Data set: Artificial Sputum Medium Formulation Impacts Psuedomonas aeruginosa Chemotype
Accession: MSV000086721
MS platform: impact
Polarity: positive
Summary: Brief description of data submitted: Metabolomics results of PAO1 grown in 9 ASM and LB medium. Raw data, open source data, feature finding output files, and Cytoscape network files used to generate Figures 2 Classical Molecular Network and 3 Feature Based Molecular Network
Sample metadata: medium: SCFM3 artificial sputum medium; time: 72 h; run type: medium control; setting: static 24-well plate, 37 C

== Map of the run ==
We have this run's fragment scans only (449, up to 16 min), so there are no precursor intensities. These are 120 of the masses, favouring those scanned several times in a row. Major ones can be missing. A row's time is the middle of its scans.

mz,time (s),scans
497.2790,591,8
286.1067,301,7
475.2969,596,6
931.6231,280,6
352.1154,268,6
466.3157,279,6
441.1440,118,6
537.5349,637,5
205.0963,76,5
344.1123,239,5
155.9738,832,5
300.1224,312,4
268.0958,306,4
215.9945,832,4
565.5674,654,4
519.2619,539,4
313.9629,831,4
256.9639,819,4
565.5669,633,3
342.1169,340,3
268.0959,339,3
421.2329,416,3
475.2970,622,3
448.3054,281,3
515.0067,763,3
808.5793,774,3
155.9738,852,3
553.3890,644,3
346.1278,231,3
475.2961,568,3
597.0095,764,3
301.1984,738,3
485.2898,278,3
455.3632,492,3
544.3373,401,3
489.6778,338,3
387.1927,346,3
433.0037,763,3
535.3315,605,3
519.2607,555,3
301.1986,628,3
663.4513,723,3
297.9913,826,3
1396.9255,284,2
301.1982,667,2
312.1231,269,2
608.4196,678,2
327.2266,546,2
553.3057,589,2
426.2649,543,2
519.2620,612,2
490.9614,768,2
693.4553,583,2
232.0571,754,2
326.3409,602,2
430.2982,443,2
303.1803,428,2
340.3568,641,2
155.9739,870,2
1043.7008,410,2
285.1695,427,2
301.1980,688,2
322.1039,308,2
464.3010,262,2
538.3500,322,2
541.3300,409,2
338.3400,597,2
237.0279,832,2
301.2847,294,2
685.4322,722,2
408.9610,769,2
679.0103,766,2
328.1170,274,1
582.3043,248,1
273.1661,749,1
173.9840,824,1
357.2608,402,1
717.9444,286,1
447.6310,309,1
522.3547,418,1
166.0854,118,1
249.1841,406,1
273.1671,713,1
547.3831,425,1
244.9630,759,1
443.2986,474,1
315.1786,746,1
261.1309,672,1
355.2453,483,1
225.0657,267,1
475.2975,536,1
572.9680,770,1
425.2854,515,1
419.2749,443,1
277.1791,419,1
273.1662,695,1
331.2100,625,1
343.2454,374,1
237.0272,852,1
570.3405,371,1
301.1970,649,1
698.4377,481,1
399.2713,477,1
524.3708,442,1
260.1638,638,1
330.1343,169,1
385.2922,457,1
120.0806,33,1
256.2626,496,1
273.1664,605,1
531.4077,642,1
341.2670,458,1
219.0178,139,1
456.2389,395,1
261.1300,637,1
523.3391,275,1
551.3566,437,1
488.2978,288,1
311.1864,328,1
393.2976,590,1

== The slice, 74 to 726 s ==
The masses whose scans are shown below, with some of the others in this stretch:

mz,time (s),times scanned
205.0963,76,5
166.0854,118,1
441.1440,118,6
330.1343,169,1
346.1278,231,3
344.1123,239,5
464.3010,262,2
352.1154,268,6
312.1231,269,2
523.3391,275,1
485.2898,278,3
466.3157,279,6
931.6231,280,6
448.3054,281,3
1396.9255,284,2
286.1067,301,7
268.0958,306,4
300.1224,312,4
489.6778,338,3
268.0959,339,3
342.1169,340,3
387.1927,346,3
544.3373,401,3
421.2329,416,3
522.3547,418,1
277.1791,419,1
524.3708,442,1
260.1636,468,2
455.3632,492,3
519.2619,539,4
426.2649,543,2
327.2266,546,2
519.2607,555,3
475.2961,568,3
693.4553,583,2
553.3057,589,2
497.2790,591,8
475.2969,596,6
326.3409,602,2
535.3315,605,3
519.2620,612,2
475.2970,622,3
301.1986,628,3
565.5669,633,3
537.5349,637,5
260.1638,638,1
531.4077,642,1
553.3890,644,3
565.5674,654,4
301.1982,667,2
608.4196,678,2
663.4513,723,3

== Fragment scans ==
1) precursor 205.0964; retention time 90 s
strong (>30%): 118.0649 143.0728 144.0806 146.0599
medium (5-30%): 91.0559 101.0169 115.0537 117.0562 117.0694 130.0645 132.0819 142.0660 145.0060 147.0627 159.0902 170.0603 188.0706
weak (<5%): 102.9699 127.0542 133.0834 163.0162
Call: [M+H]+, C11H12N2O2, NC(Cc1c[nH]c2ccccc12)C(=O)O, Tryptophan [level 2].
Peaks:
- 188.0706 C11H10NO2+ (NH3 lost)
- 170.0603 C11H8NO+ (H2O + NH3 lost)
- 159.0902 C10H11N2+ tryptophan immonium
- 146.0599 C9H8NO+ (C2H5NO lost)
- 144.0806 C10H10N+ (CH3NO2 lost)
- 142.0660 C10H8N+ (CH5NO2 lost)
- 130.0645 C9H8N+ indolylmethyl (quinolinium)
- 127.0542 C10H7+ (CH6N2O2 lost)
- 118.0649 C8H8N+ (*c1c[nH]c2ccccc12)
- 117.0694 C9H9+ (C2H4N2O2 lost)
- 115.0537 C9H7+ (C2H6N2O2 lost)

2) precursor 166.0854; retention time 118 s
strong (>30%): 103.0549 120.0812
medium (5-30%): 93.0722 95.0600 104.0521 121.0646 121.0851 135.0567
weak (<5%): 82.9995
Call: Phenylalanine, NC(Cc1ccccc1)C(=O)O; C9H11NO2, [M+H]+. No standard was run.
Peaks:
- 121.0646 C8H9O+ (CH3NO lost)
- 120.0812 C8H10N+ phenylalanine immonium
- 103.0549 C8H7+ (CH5NO2 lost)
Candidates for C9H11NO2 [M+H]+, with the chance of each:
- Phenylalanine, NC(Cc1ccccc1)C(=O)O (0.92)
- other (0.08)

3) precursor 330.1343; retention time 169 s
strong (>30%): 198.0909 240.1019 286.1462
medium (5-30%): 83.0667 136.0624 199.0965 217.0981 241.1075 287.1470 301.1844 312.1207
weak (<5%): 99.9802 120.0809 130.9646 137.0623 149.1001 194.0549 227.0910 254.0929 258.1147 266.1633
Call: Composition C18H20NO5+; not identified further.
Peaks:
- 312.1207 C18H18NO4+ (H2O lost)
- 240.1019 C15H14NO2+ (C3H6O3 lost)
- 227.0910 C11H15O5+ (C7H5N lost)
- 198.0909 C13H12NO+ (C5H8O4 lost)
- 120.0809 C8H10N+

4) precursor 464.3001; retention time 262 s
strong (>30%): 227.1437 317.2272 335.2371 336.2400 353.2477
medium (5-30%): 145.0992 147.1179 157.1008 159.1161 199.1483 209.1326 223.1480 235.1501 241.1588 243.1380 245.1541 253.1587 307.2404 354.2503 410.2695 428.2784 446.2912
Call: C26H42NO6+; most likely C26H41NO6 as [M+H]+. No structure assigned.
Peaks:
- 446.2912 C26H40NO5+ (H2O lost)
- 428.2784 C26H38NO4+ (2 H2O lost)
- 410.2695 C26H36NO3+ (3 H2O lost)
- 353.2477 C24H33O2+
- 335.2371 C24H31O+
- 317.2272 C24H29+
- 307.2404 C23H31+
- 253.1587 C18H21O+
- 245.1541 C16H21O2+
- 243.1380 C16H19O2+
- 241.1588 C17H21O+
- 227.1437 C16H19O+
- 223.1480 C17H19+
- 209.1326 C16H17+
- 199.1483 C15H19+
- 159.1161 C12H15+
- 157.1008 C12H13+
Candidates for C26H41NO6 [M+H]+, with the chance of each:
- 7-oxo-glycodeoxycholate, CC(CCC(=O)NCC(=O)O)C1CCC2C3C(=O)CC4CC(O)CCC4(C)C3CC(O)C12C (0.49)
- other (0.51)

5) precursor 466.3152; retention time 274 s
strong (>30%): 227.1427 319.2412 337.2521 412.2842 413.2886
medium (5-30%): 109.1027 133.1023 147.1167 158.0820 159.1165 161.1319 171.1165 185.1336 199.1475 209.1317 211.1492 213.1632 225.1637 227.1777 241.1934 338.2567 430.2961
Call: Formula C26H43NO6, ion [M+H]+. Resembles glycocholic acid (CC(CCC(O)=NCC(=O)O)C1CCC2C3C(O)CC4CC(O)CCC4(C)C3CC(O)C12C) but not peak for peak; possibly an isomer.
Peaks:
- 430.2961 C26H40NO4+ (2 H2O lost)
- 412.2842 C26H38NO3+ (3 H2O lost)
- 337.2521 C24H33O+
- 319.2412 C24H31+
- 241.1934 C18H25+
- 227.1777 C17H23+
- 227.1427 C16H19O+
- 225.1637 C17H21+
- 213.1632 C16H21+
- 211.1492 C16H19+
- 209.1317 C16H17+
- 199.1475 C15H19+
- 185.1336 C14H17+
- 171.1165 C13H15+
- 161.1319 C12H17+
- 159.1165 C12H15+
- 158.0820 C7H12NO3+
- 147.1167 C11H15+

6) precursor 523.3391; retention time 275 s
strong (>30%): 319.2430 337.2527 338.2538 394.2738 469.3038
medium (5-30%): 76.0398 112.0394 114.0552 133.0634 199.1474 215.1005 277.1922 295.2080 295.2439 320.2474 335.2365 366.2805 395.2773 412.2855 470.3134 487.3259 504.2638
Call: Level 3: C28H46N2O7 | [M+H]+ | CC(CCC(=O)NCC(=O)NCC(=O)O)C1CCC2C3C(O)CC4CC(O)CCC4(C)C3CC(O)C12C or isomer.
Peaks:
- 469.3038 C28H41N2O4+ (3 H2O lost)
- 412.2855 C26H38NO3+
- 394.2738 C26H36NO2+
- 366.2805 C25H36NO+
- 215.1005 C9H15N2O4+
- 199.1474 C15H19+
- 133.0634 C9H9O+
- 114.0552 C5H8NO2+

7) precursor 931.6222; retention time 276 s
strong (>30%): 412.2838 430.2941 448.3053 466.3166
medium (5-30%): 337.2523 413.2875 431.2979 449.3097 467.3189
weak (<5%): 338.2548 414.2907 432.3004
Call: Appears at about the same time as scan 5, and together they fit one molecule, C26H43NO6, as [M+H]+ there and [2M+H]+ here. That would make the ion C52H87N2O12+.
Peaks:
- 466.3166 C26H44NO6+
- 448.3053 C26H42NO5+
- 430.2941 C26H40NO4+
- 412.2838 C26H38NO3+
- 337.2523 C24H33O+

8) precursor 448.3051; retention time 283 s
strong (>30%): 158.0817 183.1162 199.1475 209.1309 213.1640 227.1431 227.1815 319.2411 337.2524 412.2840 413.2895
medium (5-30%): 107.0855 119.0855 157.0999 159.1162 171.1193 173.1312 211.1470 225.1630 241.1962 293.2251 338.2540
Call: Elutes with scan 5, and together they fit one molecule, C26H43NO6, as [M+H]+ there and [M+H-H2O]+ here. That would make the ion C26H42NO5+.
Peaks:
- 412.2840 C26H38NO3+ (2 H2O lost)
- 337.2524 C24H33O+
- 319.2411 C24H31+
- 241.1962 C18H25+
- 227.1431 C16H19O+
- 225.1630 C17H21+
- 213.1640 C16H21+
- 211.1470 C16H19+
- 209.1309 C16H17+
- 199.1475 C15H19+
- 183.1162 C14H15+
- 173.1312 C13H17+
- 159.1162 C12H15+
- 158.0817 C7H12NO3+
- 157.0999 C12H13+
- 119.0855 C9H11+
- 107.0855 C8H11+

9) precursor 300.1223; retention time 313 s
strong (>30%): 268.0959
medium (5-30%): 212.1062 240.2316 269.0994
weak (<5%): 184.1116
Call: C17H18NO4+; most likely C17H17NO4 as [M+H]+. No structure assigned.
Peaks:
- 268.0959 C16H14NO3+ (CH4O lost)
- 212.1062 C14H14NO+ (C3H4O3 lost)
- 184.1116 C13H14N+ (C4H4O4 lost)
Candidates for C17H17NO4 [M+H]+, with the chance of each:
- COC(=O)c1cc2cc3c4c(c2oc1=O)CCCN4CCC3 (in silico) (0.21)
- other (0.79)

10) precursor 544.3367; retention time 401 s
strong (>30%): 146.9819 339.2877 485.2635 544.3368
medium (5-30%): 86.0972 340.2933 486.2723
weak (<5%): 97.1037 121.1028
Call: C26H52NNaO7P+; most likely C26H52NO7P as [M+Na]+. No structure assigned. Likely class: Glycerophospholipids.
Peaks:
- 544.3368 precursor
- 485.2635 C23H43NaO7P+ (C3H9N lost)
- 146.9819 C2H5NaO4P+
- 86.0972 C5H12N+

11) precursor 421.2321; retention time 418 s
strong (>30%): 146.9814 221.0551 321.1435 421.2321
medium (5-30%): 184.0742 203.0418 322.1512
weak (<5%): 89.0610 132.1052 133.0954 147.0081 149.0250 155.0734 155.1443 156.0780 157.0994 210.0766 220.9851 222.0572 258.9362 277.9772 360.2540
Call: C18H39NaO7P+; most likely C18H39O7P as [M+Na]+. No structure assigned.
Peaks:
- 421.2321 precursor
- 321.1435 C12H27NaO6P+ (C6H12O lost)
- 146.9814 C2H5NaO4P+
Candidates for C18H39O7P [M+Na]+, with the chance of each:
- Tri(butoxyethyl)phosphate, CCCCOCCOP(=O)(OCCOCCCC)OCCOCCCC (0.16)
- other (0.84)

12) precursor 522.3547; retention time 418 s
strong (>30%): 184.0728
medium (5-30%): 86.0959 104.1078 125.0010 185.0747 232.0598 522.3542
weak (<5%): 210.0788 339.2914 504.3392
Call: lysophosphatidylcholine; LPC 18:1; C26H52NO7P; [M+H]+.
Peaks:
- 522.3542 precursor
- 184.0728 C5H15NO4P+
- 104.1078 C5H14NO+
- 86.0959 C5H12N+

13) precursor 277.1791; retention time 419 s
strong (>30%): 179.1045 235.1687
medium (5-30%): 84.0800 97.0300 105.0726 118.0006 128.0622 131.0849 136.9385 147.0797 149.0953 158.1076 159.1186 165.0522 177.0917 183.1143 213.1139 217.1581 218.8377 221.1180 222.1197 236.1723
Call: Composition C17H25O3+; not identified further.
Peaks:
- 235.1687 C15H23O2+ (C2H2O lost)
- 221.1180 C13H17O3+ (C4H8 lost)
- 217.1581 C15H21O+ (C2H4O2 lost)
- 177.0917 C11H13O2+ (C6H12O lost)
- 149.0953 C10H13O+ (C7H12O2 lost)
- 147.0797 C10H11O+ (C7H14O2 lost)
- 131.0849 C10H11+ (C7H14O3 lost)

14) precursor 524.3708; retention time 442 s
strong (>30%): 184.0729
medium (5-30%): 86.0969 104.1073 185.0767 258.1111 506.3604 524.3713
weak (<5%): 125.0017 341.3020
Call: lysophosphatidylcholine; LPC 18:0; C26H54NO7P; [M+H]+.
Peaks:
- 524.3713 precursor
- 506.3604 C26H53NO6P+ (H2O lost)
- 341.3020 C21H41O3+ (C5H14NO4P lost)
- 184.0729 C5H15NO4P+
- 104.1073 C5H14NO+
- 86.0969 C5H12N+

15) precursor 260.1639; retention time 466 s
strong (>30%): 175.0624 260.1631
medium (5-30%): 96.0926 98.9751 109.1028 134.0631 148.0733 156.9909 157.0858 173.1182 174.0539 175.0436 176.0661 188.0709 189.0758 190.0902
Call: C16H22NO2+; most likely C16H21NO2 as [M+H]+. No structure assigned. Likely class: Quinolines and derivatives.
Peaks:
- 260.1631 precursor
- 188.0709 C11H10NO2+ (C5H12 lost)
- 174.0539 C10H8NO2+ (C6H14 lost)
Candidates for C16H21NO2 [M+H]+, with the chance of each:
- 2-heptyl-3-hydroxy-4(1H)-Quinolone, CCCCCCCc1nc2ccccc2c(O)c1O (0.18)
- 2-heptan-2-yl-3-hydroxy-1H-quinolin-4-one, CCCCCC(C)c1[nH]c2ccccc2c(=O)c1O (0.04)
- other (0.78)

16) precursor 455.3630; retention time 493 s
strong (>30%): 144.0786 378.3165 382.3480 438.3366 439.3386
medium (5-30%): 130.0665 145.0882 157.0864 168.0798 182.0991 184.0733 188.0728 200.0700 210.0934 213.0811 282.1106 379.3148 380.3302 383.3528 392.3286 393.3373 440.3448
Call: C29H47N2O2+; most likely C29H46N2O2 as [M+H]+. No structure assigned.
Peaks:
- 438.3366 C29H44NO2+ (NH3 lost)
- 392.3286 C28H42N+ (CH5NO2 lost)
- 382.3480 C27H44N+ (C2H3NO2 lost)
- 380.3302 C27H42N+ (C2H5NO2 lost)
- 378.3165 C27H40N+ (C2H7NO2 lost)
- 200.0700 C12H10NO2+
- 168.0798 C12H10N+
Candidates for C29H46N2O2 [M+H]+, with the chance of each:
- CCCCCCCCCCCCCCCCCC1NC(C(=O)O)Cc2c1[nH]c1ccccc21 (in silico) (0.20)
- other (0.80)

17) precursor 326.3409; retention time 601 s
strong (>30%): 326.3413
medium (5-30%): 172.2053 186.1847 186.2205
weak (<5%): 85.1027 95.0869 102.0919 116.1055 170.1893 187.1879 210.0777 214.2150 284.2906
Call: C21H44NO+; most likely C21H43NO as [M+H]+. No structure assigned. Likely class: Fatty Acyls.
Peaks:
- 326.3413 precursor
- 214.2150 C13H28NO+ (C8H16 lost)
- 186.2205 C12H28N+ (C9H16O lost)
- 186.1847 C11H24NO+ (C10H20 lost)
- 172.2053 C11H26N+ (C10H18O lost)
- 170.1893 C11H24N+ (C10H20O lost)
- 116.1055 C6H14NO+
- 102.0919 C5H12NO+
Candidates for C21H43NO [M+H]+, with the chance of each:
- N-decyl-N-methyldecanamide, CCCCCCCCCCN(C)C(=O)CCCCCCCCC (0.49)
- N-decylundecanamide, CCCCCCCCCCNC(=O)CCCCCCCCCC (0.19)
- other (0.32)

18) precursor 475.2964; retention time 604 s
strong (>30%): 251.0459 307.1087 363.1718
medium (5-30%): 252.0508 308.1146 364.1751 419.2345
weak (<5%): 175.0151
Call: C28H44O4P+; most likely C28H43O4P as [M+H]+. No structure assigned.
Peaks:
- 419.2345 C24H36O4P+ (C4H8 lost)
- 363.1718 C20H28O4P+ (C8H16 lost)
- 307.1087 C16H20O4P+ (C12H24 lost)
- 251.0459 C12H12O4P+
- 175.0151 C6H8O4P+

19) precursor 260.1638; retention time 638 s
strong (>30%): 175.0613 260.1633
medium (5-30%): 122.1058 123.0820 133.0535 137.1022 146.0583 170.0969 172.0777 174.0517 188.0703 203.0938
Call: C16H22NO2+; most likely C16H21NO2 as [M+H]+. No structure assigned. Likely class: Quinolines and derivatives.
Peaks:
- 260.1633 precursor
- 188.0703 C11H10NO2+ (C5H12 lost)
- 170.0969 C12H12N+ (C4H10O2 lost)
Candidates for C16H21NO2 [M+H]+, with the chance of each:
- 2-heptyl-3-hydroxy-4(1H)-Quinolone, CCCCCCCc1nc2ccccc2c(O)c1O (0.45)
- 3-hexyl-5-methoxy-2H-isoquinolin-1-one, CCCCCCc1cc2c(OC)cccc2c(=O)[nH]1 (0.04)
- other (0.51)

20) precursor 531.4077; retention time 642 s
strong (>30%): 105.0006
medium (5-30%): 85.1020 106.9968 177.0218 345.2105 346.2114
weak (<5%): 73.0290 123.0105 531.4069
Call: C30H59O5S+; most likely C30H58O5S as [M+H]+. No structure assigned.
Peaks:
- 345.2105 C18H33O4S+ (C12H26O lost)
- 177.0218 C6H9O4S+
- 123.0105 C3H7O3S+
- 106.9968 C2H3O5+
- 105.0006 C3H5O2S+
- 85.1020 C6H13+
- 73.0290 C3H5O2+
Candidates for C30H58O5S [M+H]+, with the chance of each:
- Didodecyl 3,3'-sulphinylbispropionate, CCCCCCCCCCCCOC(=O)CC[S+]([O-])CCC(=O)OCCCCCCCCCCCC (0.44)
- CCCCCCCCCCCCOC(=O)CCSCCC(=O)OCCCCCCC(O)CCCCC (0.04)
- CCCCCCCCCCCCOC(=O)CCSCC(O)C(=O)OCCCCCCCCCCCC (0.03)
- CCCCCCCCCCCCOC(=O)CCSCCC(=O)OCCCCCCCCCCCCO (in silico) (0.03)
- other (0.46)

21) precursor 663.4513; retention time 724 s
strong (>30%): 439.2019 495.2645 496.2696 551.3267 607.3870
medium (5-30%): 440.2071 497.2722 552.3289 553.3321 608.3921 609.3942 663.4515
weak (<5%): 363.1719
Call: Neutral formula C42H63O4P ([M+H]+); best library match Tris(2,4-di-tert-butylphenyl)phosphate, SMILES CC(C)(C)c1ccc(OP(=O)(Oc2ccc(C(C)(C)C)cc2C(C)(C)C)Oc2ccc(C(C)(C)C)cc2C(C)(C)C)c(C(C)(C)C)c1.
Peaks:
- 663.4515 precursor
- 607.3870 C38H56O4P+ (C4H8 lost)
- 551.3267 C34H48O4P+ (C8H16 lost)
- 495.2645 C30H40O4P+ (C12H24 lost)
- 439.2019 C26H32O4P+

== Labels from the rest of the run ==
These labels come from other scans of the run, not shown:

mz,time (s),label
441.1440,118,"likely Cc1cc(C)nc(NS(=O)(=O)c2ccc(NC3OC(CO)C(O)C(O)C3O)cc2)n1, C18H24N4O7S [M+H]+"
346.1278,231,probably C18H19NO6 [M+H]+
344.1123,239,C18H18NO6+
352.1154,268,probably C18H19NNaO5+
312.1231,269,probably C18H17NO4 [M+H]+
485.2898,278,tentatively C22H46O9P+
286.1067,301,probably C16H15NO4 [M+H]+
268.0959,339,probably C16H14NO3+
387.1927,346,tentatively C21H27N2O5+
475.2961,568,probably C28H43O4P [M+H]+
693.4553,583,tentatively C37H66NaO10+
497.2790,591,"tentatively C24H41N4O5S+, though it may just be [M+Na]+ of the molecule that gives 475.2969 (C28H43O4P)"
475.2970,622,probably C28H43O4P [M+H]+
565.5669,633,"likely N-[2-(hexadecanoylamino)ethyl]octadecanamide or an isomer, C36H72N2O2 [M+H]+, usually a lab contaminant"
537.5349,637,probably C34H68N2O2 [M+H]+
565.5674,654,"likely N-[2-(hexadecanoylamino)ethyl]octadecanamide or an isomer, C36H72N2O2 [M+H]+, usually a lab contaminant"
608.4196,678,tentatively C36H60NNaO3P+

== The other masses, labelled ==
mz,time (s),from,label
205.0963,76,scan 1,"putatively Tryptophan, C11H12N2O2 [M+H]+"
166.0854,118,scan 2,"Phenylalanine, C9H11NO2 [M+H]+"
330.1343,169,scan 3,C18H20NO5+
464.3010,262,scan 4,probably C26H41NO6 [M+H]+
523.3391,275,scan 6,"tentatively CC(CCC(=O)NCC(=O)NCC(=O)O)C1CCC2C3C(O)CC4CC(O)CCC4(C)C3CC(O)C12C or an isomer, C28H46N2O7 [M+H]+"
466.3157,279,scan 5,"tentatively glycocholic acid or an isomer, C26H43NO6 [M+H]+"
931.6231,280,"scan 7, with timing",probably [2M+H]+ of the molecule that gives 466.3157 (tentatively glycocholic acid or an isomer)
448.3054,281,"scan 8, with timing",probably [M+H-H2O]+ of the molecule that gives 466.3157 (tentatively glycocholic acid or an isomer)
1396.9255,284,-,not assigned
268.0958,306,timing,probably [M+H-H2O]+ of the molecule that gives 286.1067 (C16H15NO4)
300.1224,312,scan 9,probably C17H17NO4 [M+H]+
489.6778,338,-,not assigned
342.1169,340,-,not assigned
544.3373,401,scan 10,probably C26H52NO7P [M+Na]+
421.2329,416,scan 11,probably C18H39O7P [M+Na]+
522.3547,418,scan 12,"LPC 18:1, C26H52NO7P [M+H]+"
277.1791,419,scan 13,C17H25O3+
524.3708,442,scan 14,"LPC 18:0, C26H54NO7P [M+H]+"
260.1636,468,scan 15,probably C16H21NO2 [M+H]+
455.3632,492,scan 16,probably C29H46N2O2 [M+H]+
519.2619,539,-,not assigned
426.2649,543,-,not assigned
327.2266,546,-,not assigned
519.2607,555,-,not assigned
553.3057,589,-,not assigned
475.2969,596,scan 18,probably C28H43O4P [M+H]+
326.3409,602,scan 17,probably C21H43NO [M+H]+
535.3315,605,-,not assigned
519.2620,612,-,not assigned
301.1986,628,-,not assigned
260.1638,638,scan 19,probably C16H21NO2 [M+H]+
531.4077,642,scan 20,probably C30H58O5S [M+H]+
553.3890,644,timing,probably [M+Na]+ of the molecule that gives 531.4077 (C30H58O5S)
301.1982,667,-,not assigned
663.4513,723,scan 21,"putatively Tris(2,4-di-tert-butylphenyl)phosphate, C42H63O4P [M+H]+, usually a lab contaminant"

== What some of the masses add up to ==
- At 279 s, 3 masses probably come from one molecule, tentatively glycocholic acid or an isomer (C26H43NO6): 466.3157 [M+H]+, 448.3054 [M+H-H2O]+ and 931.6231 [2M+H]+.
- At 301 s, 2 masses probably come from one molecule, C16H15NO4: 286.1067 [M+H]+ and 268.0958 [M+H-H2O]+.
- At 642 s, 2 masses probably come from one molecule, C30H58O5S: 531.4077 [M+H]+ and 553.3890 [M+Na]+.